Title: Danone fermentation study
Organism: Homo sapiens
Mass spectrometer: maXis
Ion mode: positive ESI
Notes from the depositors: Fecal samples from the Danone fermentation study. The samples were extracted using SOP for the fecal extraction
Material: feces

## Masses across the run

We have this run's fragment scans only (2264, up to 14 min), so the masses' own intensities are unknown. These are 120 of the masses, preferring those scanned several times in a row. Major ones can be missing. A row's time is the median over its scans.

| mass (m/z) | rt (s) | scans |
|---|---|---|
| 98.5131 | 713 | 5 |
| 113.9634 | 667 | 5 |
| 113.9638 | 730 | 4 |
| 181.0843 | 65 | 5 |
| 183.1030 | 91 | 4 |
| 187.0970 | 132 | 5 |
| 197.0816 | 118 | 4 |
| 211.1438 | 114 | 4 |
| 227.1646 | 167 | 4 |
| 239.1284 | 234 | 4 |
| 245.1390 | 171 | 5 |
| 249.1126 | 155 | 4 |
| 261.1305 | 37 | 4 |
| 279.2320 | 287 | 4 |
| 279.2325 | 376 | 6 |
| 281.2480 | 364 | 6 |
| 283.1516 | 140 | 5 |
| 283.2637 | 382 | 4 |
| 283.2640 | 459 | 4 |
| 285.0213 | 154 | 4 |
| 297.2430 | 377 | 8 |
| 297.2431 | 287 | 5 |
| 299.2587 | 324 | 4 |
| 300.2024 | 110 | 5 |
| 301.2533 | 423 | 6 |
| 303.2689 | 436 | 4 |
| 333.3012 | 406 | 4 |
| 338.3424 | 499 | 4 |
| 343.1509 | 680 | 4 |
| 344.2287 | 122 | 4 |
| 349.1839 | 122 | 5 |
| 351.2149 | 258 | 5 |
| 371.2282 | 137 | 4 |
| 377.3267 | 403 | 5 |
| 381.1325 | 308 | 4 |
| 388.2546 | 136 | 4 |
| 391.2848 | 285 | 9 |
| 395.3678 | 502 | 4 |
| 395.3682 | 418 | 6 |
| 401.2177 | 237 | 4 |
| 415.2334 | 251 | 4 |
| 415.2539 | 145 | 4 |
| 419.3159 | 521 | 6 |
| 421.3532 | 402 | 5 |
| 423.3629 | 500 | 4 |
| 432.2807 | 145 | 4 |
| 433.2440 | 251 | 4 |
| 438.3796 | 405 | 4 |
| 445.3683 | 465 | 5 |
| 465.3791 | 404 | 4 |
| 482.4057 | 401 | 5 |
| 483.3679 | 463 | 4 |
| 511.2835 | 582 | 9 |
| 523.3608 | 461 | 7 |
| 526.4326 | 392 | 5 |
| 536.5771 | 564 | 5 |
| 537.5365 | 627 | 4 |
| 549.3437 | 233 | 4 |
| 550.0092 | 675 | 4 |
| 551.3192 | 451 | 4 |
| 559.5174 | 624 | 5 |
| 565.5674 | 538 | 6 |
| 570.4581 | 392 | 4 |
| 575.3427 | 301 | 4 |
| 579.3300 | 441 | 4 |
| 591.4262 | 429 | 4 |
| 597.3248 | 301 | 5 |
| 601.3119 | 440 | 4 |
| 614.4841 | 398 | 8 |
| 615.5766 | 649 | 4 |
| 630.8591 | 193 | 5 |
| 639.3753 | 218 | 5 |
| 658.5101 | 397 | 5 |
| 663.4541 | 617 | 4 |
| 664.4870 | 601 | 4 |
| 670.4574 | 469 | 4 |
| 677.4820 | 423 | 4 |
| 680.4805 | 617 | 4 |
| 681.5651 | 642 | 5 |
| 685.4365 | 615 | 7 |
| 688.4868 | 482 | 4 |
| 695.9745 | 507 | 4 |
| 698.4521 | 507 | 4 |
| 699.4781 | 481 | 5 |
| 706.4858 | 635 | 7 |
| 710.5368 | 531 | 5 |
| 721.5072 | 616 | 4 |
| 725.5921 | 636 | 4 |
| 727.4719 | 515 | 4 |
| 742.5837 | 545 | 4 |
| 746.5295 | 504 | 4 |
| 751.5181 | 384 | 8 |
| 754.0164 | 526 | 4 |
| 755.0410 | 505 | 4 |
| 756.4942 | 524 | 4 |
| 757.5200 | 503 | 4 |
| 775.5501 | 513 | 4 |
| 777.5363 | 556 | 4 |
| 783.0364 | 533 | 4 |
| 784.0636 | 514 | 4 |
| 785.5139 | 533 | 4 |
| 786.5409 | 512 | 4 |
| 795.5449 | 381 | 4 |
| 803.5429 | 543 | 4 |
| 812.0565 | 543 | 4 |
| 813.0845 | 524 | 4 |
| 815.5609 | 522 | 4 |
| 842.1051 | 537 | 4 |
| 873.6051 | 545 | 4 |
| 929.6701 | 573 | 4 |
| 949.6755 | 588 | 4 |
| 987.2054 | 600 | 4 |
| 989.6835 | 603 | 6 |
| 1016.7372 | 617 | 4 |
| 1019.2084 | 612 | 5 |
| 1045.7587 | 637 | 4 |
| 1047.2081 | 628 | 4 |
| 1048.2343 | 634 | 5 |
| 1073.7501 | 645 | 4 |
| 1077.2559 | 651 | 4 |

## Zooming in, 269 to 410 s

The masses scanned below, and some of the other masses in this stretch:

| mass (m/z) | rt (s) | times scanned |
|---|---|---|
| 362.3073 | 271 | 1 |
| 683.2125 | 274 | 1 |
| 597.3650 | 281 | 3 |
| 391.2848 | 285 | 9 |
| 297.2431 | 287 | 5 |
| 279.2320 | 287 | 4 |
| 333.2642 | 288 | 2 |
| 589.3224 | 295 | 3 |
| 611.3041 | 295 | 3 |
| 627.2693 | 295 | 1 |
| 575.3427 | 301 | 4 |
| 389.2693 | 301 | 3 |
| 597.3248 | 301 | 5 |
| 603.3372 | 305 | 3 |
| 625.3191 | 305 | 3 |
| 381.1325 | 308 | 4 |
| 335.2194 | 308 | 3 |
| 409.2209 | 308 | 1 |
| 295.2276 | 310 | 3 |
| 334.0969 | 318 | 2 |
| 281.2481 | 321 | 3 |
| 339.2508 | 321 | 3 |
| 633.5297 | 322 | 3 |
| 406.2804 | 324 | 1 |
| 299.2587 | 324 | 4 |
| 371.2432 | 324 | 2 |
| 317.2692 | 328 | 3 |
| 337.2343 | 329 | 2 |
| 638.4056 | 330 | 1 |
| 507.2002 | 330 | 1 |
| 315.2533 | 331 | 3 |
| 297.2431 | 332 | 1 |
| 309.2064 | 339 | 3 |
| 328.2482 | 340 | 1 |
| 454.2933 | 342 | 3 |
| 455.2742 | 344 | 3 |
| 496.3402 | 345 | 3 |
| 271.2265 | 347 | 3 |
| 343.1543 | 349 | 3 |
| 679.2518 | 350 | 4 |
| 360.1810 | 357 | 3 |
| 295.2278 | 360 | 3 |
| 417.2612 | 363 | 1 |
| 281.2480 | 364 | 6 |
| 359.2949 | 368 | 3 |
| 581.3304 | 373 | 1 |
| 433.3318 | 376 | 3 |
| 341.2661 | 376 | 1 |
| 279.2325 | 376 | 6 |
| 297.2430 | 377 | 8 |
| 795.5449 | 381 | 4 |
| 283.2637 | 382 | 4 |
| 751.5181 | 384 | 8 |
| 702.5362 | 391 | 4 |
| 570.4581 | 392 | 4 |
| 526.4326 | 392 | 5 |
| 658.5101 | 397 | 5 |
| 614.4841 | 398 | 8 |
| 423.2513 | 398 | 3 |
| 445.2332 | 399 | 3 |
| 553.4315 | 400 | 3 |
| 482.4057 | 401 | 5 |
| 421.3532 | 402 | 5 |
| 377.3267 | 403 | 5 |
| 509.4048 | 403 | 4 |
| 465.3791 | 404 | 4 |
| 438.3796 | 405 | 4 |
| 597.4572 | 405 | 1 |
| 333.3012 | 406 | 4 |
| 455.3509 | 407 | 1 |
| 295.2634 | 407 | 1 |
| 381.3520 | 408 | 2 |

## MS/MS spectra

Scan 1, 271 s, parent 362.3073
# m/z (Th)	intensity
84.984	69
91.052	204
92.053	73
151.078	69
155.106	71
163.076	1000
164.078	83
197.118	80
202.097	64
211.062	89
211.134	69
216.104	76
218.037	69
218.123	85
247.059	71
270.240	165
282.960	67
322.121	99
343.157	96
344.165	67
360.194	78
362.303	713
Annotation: The ion is C23H40NO2+. This scan alone may not settle the call. Confidence 0.93.
Fragment ions:
155.106: C9H15O2+
163.076: C10H11O2+
362.303: C23H40NO2+ (precursor)

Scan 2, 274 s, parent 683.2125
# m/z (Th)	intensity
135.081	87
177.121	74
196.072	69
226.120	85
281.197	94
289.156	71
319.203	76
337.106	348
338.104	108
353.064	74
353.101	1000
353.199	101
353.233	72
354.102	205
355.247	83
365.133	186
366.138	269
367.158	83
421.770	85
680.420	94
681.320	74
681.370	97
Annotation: Tentative composition C36H36NaO12+. This scan alone may not settle the call. Confidence 0.73.
Fragment ions:
135.081: C9H11O+
289.156: C19H22NaO+

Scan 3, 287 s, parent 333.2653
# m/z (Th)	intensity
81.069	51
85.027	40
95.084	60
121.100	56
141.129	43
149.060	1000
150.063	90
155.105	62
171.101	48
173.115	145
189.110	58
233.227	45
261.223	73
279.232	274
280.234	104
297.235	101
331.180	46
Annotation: Likely formula C18H36O5 ([M+H]+, ion C18H37O5+).

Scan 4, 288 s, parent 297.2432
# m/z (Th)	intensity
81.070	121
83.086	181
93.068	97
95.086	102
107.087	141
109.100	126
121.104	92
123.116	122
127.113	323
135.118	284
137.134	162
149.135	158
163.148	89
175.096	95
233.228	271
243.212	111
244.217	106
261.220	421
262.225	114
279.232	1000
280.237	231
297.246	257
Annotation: The ion is C18H33O3+. This scan alone may not settle the call. Confidence 0.96.
Fragment ions:
81.070: C6H9+
83.086: C6H11+
95.086: C7H11+
135.118: C10H15+
163.148: C12H19+
243.212: C18H27+
261.220: C18H29O+
279.232: C18H31O2+

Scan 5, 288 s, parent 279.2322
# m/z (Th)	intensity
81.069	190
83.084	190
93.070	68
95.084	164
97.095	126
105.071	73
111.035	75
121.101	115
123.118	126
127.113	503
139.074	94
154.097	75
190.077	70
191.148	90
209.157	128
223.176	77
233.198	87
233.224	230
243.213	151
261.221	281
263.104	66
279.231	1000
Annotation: The ion is C18H31O2+. This scan alone may not settle the call.

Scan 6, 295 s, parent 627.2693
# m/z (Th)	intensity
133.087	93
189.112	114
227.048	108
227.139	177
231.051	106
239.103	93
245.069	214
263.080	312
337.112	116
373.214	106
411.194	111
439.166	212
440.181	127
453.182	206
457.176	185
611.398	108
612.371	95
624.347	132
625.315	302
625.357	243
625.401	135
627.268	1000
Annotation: Tentative composition C36H39N2O8+. Another ion of the same compound would help confirm this. Confidence 0.68.
Fragment ions:
189.112: C9H17O4+
227.139: C11H19N2O3+
231.051: C9H11O7+
239.103: C11H15N2O4+
245.069: C13H11NO4+•
263.080: C16H11N2O2+
373.214: C26H29O2+
411.194: C28H27O3+
439.166: C27H23N2O4+
440.181: C25H28O7+•
457.176: C27H25N2O5+
627.268: C36H39N2O8+ (precursor)

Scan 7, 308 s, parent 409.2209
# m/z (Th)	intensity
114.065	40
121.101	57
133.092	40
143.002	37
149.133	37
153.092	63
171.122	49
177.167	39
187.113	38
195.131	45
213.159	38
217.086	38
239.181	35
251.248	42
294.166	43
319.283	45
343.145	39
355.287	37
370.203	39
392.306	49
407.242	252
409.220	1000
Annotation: Small ions: 153.092 C9H13O2+, 149.133 C11H17+, 121.101 C9H13+, 114.065 C4H8N3O+.

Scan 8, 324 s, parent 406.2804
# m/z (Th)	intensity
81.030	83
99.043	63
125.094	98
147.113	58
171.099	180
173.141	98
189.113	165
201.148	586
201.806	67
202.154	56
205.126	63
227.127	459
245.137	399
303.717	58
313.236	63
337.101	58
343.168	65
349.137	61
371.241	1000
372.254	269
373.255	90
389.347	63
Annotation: Precursor loses H2O + NH3 to 371.241. Tentative formulas, best first: C20H40NO7+, score 0.38.

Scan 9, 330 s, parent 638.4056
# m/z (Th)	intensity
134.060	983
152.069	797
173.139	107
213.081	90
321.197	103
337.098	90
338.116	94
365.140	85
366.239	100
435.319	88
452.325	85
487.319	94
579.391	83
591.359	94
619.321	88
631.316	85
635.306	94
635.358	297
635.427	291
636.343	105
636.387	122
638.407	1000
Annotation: Tentative composition C38H56NO7+. This scan alone may not settle the call.

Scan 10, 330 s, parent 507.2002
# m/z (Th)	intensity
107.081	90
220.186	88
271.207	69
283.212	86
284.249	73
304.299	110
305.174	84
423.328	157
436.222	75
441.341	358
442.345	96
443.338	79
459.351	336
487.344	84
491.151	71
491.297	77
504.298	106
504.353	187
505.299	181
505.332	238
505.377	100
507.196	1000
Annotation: The ion is C27H32NaO8+. Another ion of the same compound would help confirm this. Some main peaks are unassigned, so the spectrum may be mixed.

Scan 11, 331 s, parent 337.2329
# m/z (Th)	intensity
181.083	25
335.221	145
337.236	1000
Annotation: Tentative composition C18H34NaO4+.

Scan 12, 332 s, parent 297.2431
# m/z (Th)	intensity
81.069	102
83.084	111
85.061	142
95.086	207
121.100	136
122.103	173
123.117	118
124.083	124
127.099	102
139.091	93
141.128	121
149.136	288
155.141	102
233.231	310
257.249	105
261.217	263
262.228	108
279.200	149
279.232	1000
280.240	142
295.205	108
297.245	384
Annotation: The ion is C18H33O3+.

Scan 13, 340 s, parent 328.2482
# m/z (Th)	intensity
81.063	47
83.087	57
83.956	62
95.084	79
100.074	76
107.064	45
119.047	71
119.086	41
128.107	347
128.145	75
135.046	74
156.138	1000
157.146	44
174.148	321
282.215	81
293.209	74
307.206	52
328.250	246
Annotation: Likely formula C18H33NO4 ([M+H]+, ion C18H34NO4+). Confidence 0.79.
Fragment ions:
119.086: C9H11+
128.107: C7H14NO+
156.138: C9H18NO+
174.148: C9H20NO2+
293.209: C18H29O3+
328.250: C18H34NO4+ (precursor)

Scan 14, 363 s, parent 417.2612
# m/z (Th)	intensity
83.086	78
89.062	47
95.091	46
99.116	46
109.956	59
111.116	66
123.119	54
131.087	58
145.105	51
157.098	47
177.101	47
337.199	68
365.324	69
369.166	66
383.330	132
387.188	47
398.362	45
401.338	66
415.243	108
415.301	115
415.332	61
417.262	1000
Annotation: Tentative composition C23H38NaO5+. This scan alone may not settle the call.

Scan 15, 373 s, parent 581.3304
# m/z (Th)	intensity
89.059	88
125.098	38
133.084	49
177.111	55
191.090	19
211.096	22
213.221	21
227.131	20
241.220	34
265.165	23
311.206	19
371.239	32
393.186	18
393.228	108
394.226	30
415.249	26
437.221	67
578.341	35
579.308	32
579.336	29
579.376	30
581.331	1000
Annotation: Tentative composition C29H50NaO10+. Another ion of the same compound would help confirm this.

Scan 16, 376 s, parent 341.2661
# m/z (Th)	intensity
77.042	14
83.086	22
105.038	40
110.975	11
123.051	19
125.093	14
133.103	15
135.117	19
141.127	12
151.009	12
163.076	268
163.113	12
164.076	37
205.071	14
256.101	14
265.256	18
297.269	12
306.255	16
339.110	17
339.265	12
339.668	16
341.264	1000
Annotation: Small ions: 135.117 C10H15+, 83.086 C6H11+.

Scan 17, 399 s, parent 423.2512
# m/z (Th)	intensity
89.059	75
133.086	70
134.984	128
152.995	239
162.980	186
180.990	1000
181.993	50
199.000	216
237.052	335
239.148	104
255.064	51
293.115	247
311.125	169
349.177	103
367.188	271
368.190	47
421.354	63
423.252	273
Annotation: Likely dibutyl 2-dibutoxyphosphorylbutanedioate, CCCCOC(=O)CC(C(=O)OCCCC)P(=O)(OCCCC)OCCCC (C20H39O7P, [M+H]+). Confidence 0.76.
Chance of each structure for C20H39O7P [M+H]+:
dibutyl 2-dibutoxyphosphorylbutanedioate, CCCCOC(=O)CC(C(=O)OCCCC)P(=O)(OCCCC)OCCCC: 76%
none of these: 24%
Fragment ions:
89.059: C4H9O2+
133.086: C6H13O3+
134.984: C3H4O4P+
152.995: C3H6O5P+
162.980: C4H4O5P+
180.990: C4H6O6P+
199.000: C4H8O7P+
237.052: C8H14O6P+
255.064: C8H16O7P+
293.115: C12H22O6P+
311.125: C12H24O7P+
349.177: C16H30O6P+
367.188: C16H32O7P+
423.252: C20H40O7P+ (precursor)

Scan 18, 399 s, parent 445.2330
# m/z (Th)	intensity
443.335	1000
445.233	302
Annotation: Appears at about the same time as scan 17, and together they fit one molecule, C20H39O7P, as [M+H]+ there and [M+Na]+ here. The ion is then C20H39NaO7P+.

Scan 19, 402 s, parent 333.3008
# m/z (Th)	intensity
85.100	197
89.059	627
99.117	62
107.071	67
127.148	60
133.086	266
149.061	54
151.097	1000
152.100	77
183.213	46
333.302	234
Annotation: [M+H]+ of C19H40O4; a weak lead is 2-[2-(2-tridecoxyethoxy)ethoxy]ethanol, CCCCCCCCCCCCCOCCOCCOCCO or something close to it. Confidence 0.61.
Fragment ions:
85.100: C6H13+
99.117: C7H15+
107.071: C4H11O3+
127.148: C9H19+
151.097: C6H15O4+
333.302: C19H41O4+ (precursor)

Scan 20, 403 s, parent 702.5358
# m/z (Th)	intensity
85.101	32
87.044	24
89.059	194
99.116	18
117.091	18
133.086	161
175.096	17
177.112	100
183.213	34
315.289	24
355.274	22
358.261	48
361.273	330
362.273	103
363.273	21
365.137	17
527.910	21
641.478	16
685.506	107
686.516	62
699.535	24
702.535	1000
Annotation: Tentative composition C35H76NO12+. Confidence 0.63. Likely class: Organooxygen compounds.
Chance of each structure for C35H72O12 [M+NH4]+:
CCCCCCCCCCCCCOCCOCCOCCOCCOCCOCCOCCOCCOCCOCCOCCO: 39%
CC(C)CCCCCCCCCCOCCOCCOCCOCCOCCOCCOCCOCCOCCOCCOCCO: 3%
none of these: 58%
Fragment ions:
85.101: C6H13+
87.044: C4H7O2+
89.059: C4H9O2+
99.116: C7H15+
117.091: C6H13O2+
133.086: C6H13O3+
175.096: C8H15O4+
177.112: C8H17O4+
315.289: C19H39O3+
361.273: C23H37O3+
363.273: C19H39O6+
685.506: C35H73O12+
702.535: C35H76NO12+ (precursor)

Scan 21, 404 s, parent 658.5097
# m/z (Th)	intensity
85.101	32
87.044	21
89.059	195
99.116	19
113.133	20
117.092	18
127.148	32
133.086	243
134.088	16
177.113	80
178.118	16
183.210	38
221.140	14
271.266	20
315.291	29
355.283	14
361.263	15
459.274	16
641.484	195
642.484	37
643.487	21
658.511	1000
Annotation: [M+NH4]+ of C33H68O11; a weak lead is C13-Alcohol-10-ethoxylate, CCCCCCCCCCCCCOCCOCCOCCOCCOCCOCCOCCOCCOCCOCCO or something close to it. Confidence 0.52.
Chance of each structure for C33H68O11 [M+NH4]+:
C13-Alcohol-10-ethoxylate, CCCCCCCCCCCCCOCCOCCOCCOCCOCCOCCOCCOCCOCCOCCO: 40%
CC(C)CCCCCCCCCCOCCOCCOCCOCCOCCOCCOCCOCCOCCOCCO: 7%
none of these: 53%
Fragment ions:
85.101: C6H13+
87.044: C4H7O2+
89.059: C4H9O2+
99.116: C7H15+
113.133: C8H17+
117.092: C6H13O2+
127.148: C9H19+
133.086: C6H13O3+
177.113: C8H17O4+
183.210: C13H27+
315.291: C22H37N+•
355.283: C21H39O4+
641.484: C33H69O11+
658.511: C33H72NO11+ (precursor)

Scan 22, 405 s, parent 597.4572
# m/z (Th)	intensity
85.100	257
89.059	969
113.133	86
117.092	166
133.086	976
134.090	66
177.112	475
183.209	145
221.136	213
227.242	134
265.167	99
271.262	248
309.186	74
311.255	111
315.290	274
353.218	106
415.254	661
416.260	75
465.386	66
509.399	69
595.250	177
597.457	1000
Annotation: Likely formula C31H64O10 ([M+H]+, ion C31H65O10+). Confidence 0.83.
Chance of each structure for C31H64O10 [M+H]+:
CCCCCCCCCCCCCOCCOCCOCCOCCOCCOCCOCCOCCOCCO: 35%
CCCCCCCCCCC(C)COCCOCCOCCOCCOCCOCCOCCOCCOCCO: 4%
CC(C)CCCCCCCCCCOCCOCCOCCOCCOCCOCCOCCOCCOCCO: 4%
CCCCCCCC(CCCCC)OCCOCCOCCOCCOCCOCCOCCOCCOCCO: 3%
none of these: 54%
Fragment ions:
85.100: C6H13+
89.059: C4H9O2+
113.133: C8H17+
117.092: C6H13O2+
133.086: C6H13O3+
177.112: C8H17O4+
271.262: C17H35O2+
315.290: C19H39O3+
353.218: C16H33O8+
415.254: C18H39O10+
597.457: C31H65O10+ (precursor)

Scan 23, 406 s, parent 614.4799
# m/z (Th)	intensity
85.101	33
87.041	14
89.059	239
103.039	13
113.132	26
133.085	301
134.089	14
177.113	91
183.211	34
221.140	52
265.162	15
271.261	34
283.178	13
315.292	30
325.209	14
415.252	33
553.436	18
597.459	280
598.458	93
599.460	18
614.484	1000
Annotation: [M+NH4]+ of C31H64O10; a weak lead is CCCCCCCCCCCCCOCCOCCOCCOCCOCCOCCOCCOCCOCCO or something close to it. Confidence 0.51.
Chance of each structure for C31H64O10 [M+NH4]+:
CCCCCCCCCCCCCOCCOCCOCCOCCOCCOCCOCCOCCOCCO: 37%
CC(C)CCCCCCCCCCOCCOCCOCCOCCOCCOCCOCCOCCOCCO: 6%
CCCCCCCCCCC(C)COCCOCCOCCOCCOCCOCCOCCOCCOCCO: 4%
none of these: 53%
Fragment ions:
85.101: C6H13+
89.059: C4H9O2+
103.039: C4H7O3+
113.132: C8H17+
133.085: C6H13O3+
177.113: C8H17O4+
183.211: C13H27+
221.140: C13H19NO2+•
271.261: C17H35O2+
415.252: C18H39O10+
597.459: C31H65O10+
614.484: C31H68NO10+ (precursor)

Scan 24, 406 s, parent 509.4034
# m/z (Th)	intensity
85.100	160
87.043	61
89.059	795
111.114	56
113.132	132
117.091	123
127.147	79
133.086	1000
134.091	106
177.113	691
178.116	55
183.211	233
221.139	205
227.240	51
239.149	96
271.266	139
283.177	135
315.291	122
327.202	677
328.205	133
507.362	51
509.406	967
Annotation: Likely formula C27H56O8 ([M+H]+, ion C27H57O8+). Confidence 0.89.
Chance of each structure for C27H56O8 [M+H]+:
CCCCCCCCCCCCCOCCOCCOCCOCCOCCOCCOCCO: 27%
CC(C)CCCCCCCCCCOCCOCCOCCOCCOCCOCCOCCO: 11%
none of these: 62%
Fragment ions:
87.043: C4H7O2+
113.132: C8H17+
117.091: C6H13O2+
127.147: C9H19+
183.211: C13H27+
239.149: C10H23O6+
283.177: C12H27O7+
315.291: C19H39O3+
327.202: C14H31O8+
509.406: C27H57O8+ (precursor)

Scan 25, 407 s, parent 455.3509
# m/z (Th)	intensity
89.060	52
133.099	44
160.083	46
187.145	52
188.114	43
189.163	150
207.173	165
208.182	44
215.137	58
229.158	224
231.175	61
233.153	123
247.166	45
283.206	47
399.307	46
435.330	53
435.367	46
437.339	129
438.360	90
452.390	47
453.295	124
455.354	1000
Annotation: The ion is C30H47O3+.

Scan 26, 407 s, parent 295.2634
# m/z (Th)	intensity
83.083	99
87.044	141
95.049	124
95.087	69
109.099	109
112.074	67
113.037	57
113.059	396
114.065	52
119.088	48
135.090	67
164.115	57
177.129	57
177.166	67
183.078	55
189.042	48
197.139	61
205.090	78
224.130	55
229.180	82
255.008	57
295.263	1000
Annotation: The ion is C19H35O2+.

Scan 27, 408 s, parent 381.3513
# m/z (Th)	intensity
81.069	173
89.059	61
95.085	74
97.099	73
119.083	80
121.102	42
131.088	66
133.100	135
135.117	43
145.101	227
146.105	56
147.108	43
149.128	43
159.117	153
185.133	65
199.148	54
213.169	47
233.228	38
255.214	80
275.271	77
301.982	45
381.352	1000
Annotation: Tentative composition C28H45+.

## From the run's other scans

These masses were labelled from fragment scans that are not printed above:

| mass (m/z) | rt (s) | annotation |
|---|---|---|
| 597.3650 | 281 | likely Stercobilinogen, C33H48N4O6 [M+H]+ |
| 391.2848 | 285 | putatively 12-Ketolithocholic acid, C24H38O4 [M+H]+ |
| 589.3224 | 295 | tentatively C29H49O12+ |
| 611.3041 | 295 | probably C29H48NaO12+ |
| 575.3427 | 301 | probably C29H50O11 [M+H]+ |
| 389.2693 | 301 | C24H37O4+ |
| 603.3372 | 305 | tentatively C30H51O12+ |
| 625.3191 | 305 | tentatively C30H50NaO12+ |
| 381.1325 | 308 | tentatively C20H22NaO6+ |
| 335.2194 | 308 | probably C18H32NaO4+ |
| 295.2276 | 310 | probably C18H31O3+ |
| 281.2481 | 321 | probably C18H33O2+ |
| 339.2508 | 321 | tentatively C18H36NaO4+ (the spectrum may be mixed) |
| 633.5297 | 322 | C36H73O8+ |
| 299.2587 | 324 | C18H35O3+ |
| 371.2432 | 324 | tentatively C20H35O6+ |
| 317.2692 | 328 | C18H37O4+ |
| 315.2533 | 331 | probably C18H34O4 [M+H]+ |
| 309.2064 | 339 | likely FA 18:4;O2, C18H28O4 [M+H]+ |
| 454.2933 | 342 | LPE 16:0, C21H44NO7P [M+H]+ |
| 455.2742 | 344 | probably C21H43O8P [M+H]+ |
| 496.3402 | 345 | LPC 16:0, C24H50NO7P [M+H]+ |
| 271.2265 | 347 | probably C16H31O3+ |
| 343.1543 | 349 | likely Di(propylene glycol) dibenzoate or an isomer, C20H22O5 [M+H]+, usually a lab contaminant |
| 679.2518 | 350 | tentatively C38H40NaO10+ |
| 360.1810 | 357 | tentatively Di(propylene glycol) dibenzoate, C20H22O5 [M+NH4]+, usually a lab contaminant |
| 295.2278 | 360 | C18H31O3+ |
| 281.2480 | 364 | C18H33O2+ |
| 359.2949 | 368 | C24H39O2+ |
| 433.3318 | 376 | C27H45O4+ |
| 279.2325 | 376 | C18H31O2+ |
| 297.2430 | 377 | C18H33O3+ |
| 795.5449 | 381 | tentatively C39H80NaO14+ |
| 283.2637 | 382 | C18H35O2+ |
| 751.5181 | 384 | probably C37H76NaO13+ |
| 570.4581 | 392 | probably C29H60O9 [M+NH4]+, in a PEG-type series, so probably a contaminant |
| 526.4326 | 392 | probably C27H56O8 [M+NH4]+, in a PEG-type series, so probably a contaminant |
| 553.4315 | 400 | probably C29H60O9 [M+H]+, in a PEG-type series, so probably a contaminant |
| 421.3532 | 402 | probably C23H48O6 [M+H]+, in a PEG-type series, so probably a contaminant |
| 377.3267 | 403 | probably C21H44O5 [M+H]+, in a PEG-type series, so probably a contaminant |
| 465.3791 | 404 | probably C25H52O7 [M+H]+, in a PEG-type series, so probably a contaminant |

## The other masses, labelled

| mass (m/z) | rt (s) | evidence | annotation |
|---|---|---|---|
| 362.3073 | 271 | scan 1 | probably C23H40NO2+ |
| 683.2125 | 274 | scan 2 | tentatively C36H36NaO12+ |
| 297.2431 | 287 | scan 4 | probably C18H33O3+ |
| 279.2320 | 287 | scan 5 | probably C18H31O2+ |
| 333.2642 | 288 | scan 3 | probably C18H36O5 [M+H]+ |
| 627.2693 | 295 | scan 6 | tentatively C36H39N2O8+ |
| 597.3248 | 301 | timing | probably [M+Na]+ of the molecule that gives 575.3427 (C29H50O11) |
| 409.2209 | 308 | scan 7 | unknown |
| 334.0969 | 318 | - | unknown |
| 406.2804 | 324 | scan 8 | unknown |
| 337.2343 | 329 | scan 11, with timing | probably [M+Na]+ of the molecule that gives 315.2533 (C18H34O4) |
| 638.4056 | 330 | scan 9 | tentatively C38H56NO7+ |
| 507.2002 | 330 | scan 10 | probably C27H32NaO8+ (the spectrum may be mixed) |
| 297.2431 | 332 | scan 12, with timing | probably [M+H-H2O]+ of the molecule that gives 315.2533 (C18H34O4) |
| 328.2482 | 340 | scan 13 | probably C18H33NO4 [M+H]+ |
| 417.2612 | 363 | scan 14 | tentatively C23H38NaO5+ |
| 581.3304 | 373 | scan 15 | tentatively C29H50NaO10+ |
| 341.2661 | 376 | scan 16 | unknown |
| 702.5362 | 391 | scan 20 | tentatively C35H76NO12+, in a PEG-type series, so probably a contaminant |
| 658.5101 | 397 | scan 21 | tentatively C13-Alcohol-10-ethoxylate or an isomer, C33H68O11 [M+NH4]+, usually a lab contaminant |
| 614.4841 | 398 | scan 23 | tentatively CCCCCCCCCCCCCOCCOCCOCCOCCOCCOCCOCCOCCOCCO or an isomer, C31H64O10 [M+NH4]+, usually a lab contaminant |
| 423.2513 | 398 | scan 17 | likely dibutyl 2-dibutoxyphosphorylbutanedioate, C20H39O7P [M+H]+, usually a lab contaminant |
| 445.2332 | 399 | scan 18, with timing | probably [M+Na]+ of the molecule that gives 423.2513 (likely dibutyl 2-dibutoxyphosphorylbutanedioate), usually a lab contaminant |
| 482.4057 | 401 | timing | probably [M+NH4]+ of the molecule that gives 465.3791 (C25H52O7), in a PEG-type series, so probably a contaminant |
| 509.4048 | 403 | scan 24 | probably C27H56O8 [M+H]+, in a PEG-type series, so probably a contaminant |
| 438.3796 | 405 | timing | probably [M+NH4]+ of the molecule that gives 421.3532 (C23H48O6), in a PEG-type series, so probably a contaminant |
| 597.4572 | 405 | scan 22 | probably C31H64O10 [M+H]+, in a PEG-type series, so probably a contaminant |
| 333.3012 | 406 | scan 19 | tentatively 2-[2-(2-tridecoxyethoxy)ethoxy]ethanol or an isomer, C19H40O4 [M+H]+, usually a lab contaminant |
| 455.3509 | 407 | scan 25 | probably C30H47O3+ |
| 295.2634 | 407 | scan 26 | probably C19H35O2+ |
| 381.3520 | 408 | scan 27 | tentatively C28H45+ |

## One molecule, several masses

- At 301 s, 2 masses probably come from one molecule, C29H50O11: 575.3427 [M+H]+ and 597.3248 [M+Na]+.
- At 331 s, 3 masses probably come from one molecule, C18H34O4: 315.2533 [M+H]+, 337.2343 [M+Na]+ and 297.2431 [M+H-H2O]+.
- At 398 s, 2 masses probably come from one molecule, likely dibutyl 2-dibutoxyphosphorylbutanedioate (C20H39O7P), usually a lab contaminant: 423.2513 [M+H]+ and 445.2332 [M+Na]+.
- At 402 s, 2 masses probably come from one molecule, C23H48O6, in a PEG-type series, so probably a contaminant: 421.3532 [M+H]+ and 438.3796 [M+NH4]+.
- At 404 s, 2 masses probably come from one molecule, C25H52O7, in a PEG-type series, so probably a contaminant: 465.3791 [M+H]+ and 482.4057 [M+NH4]+.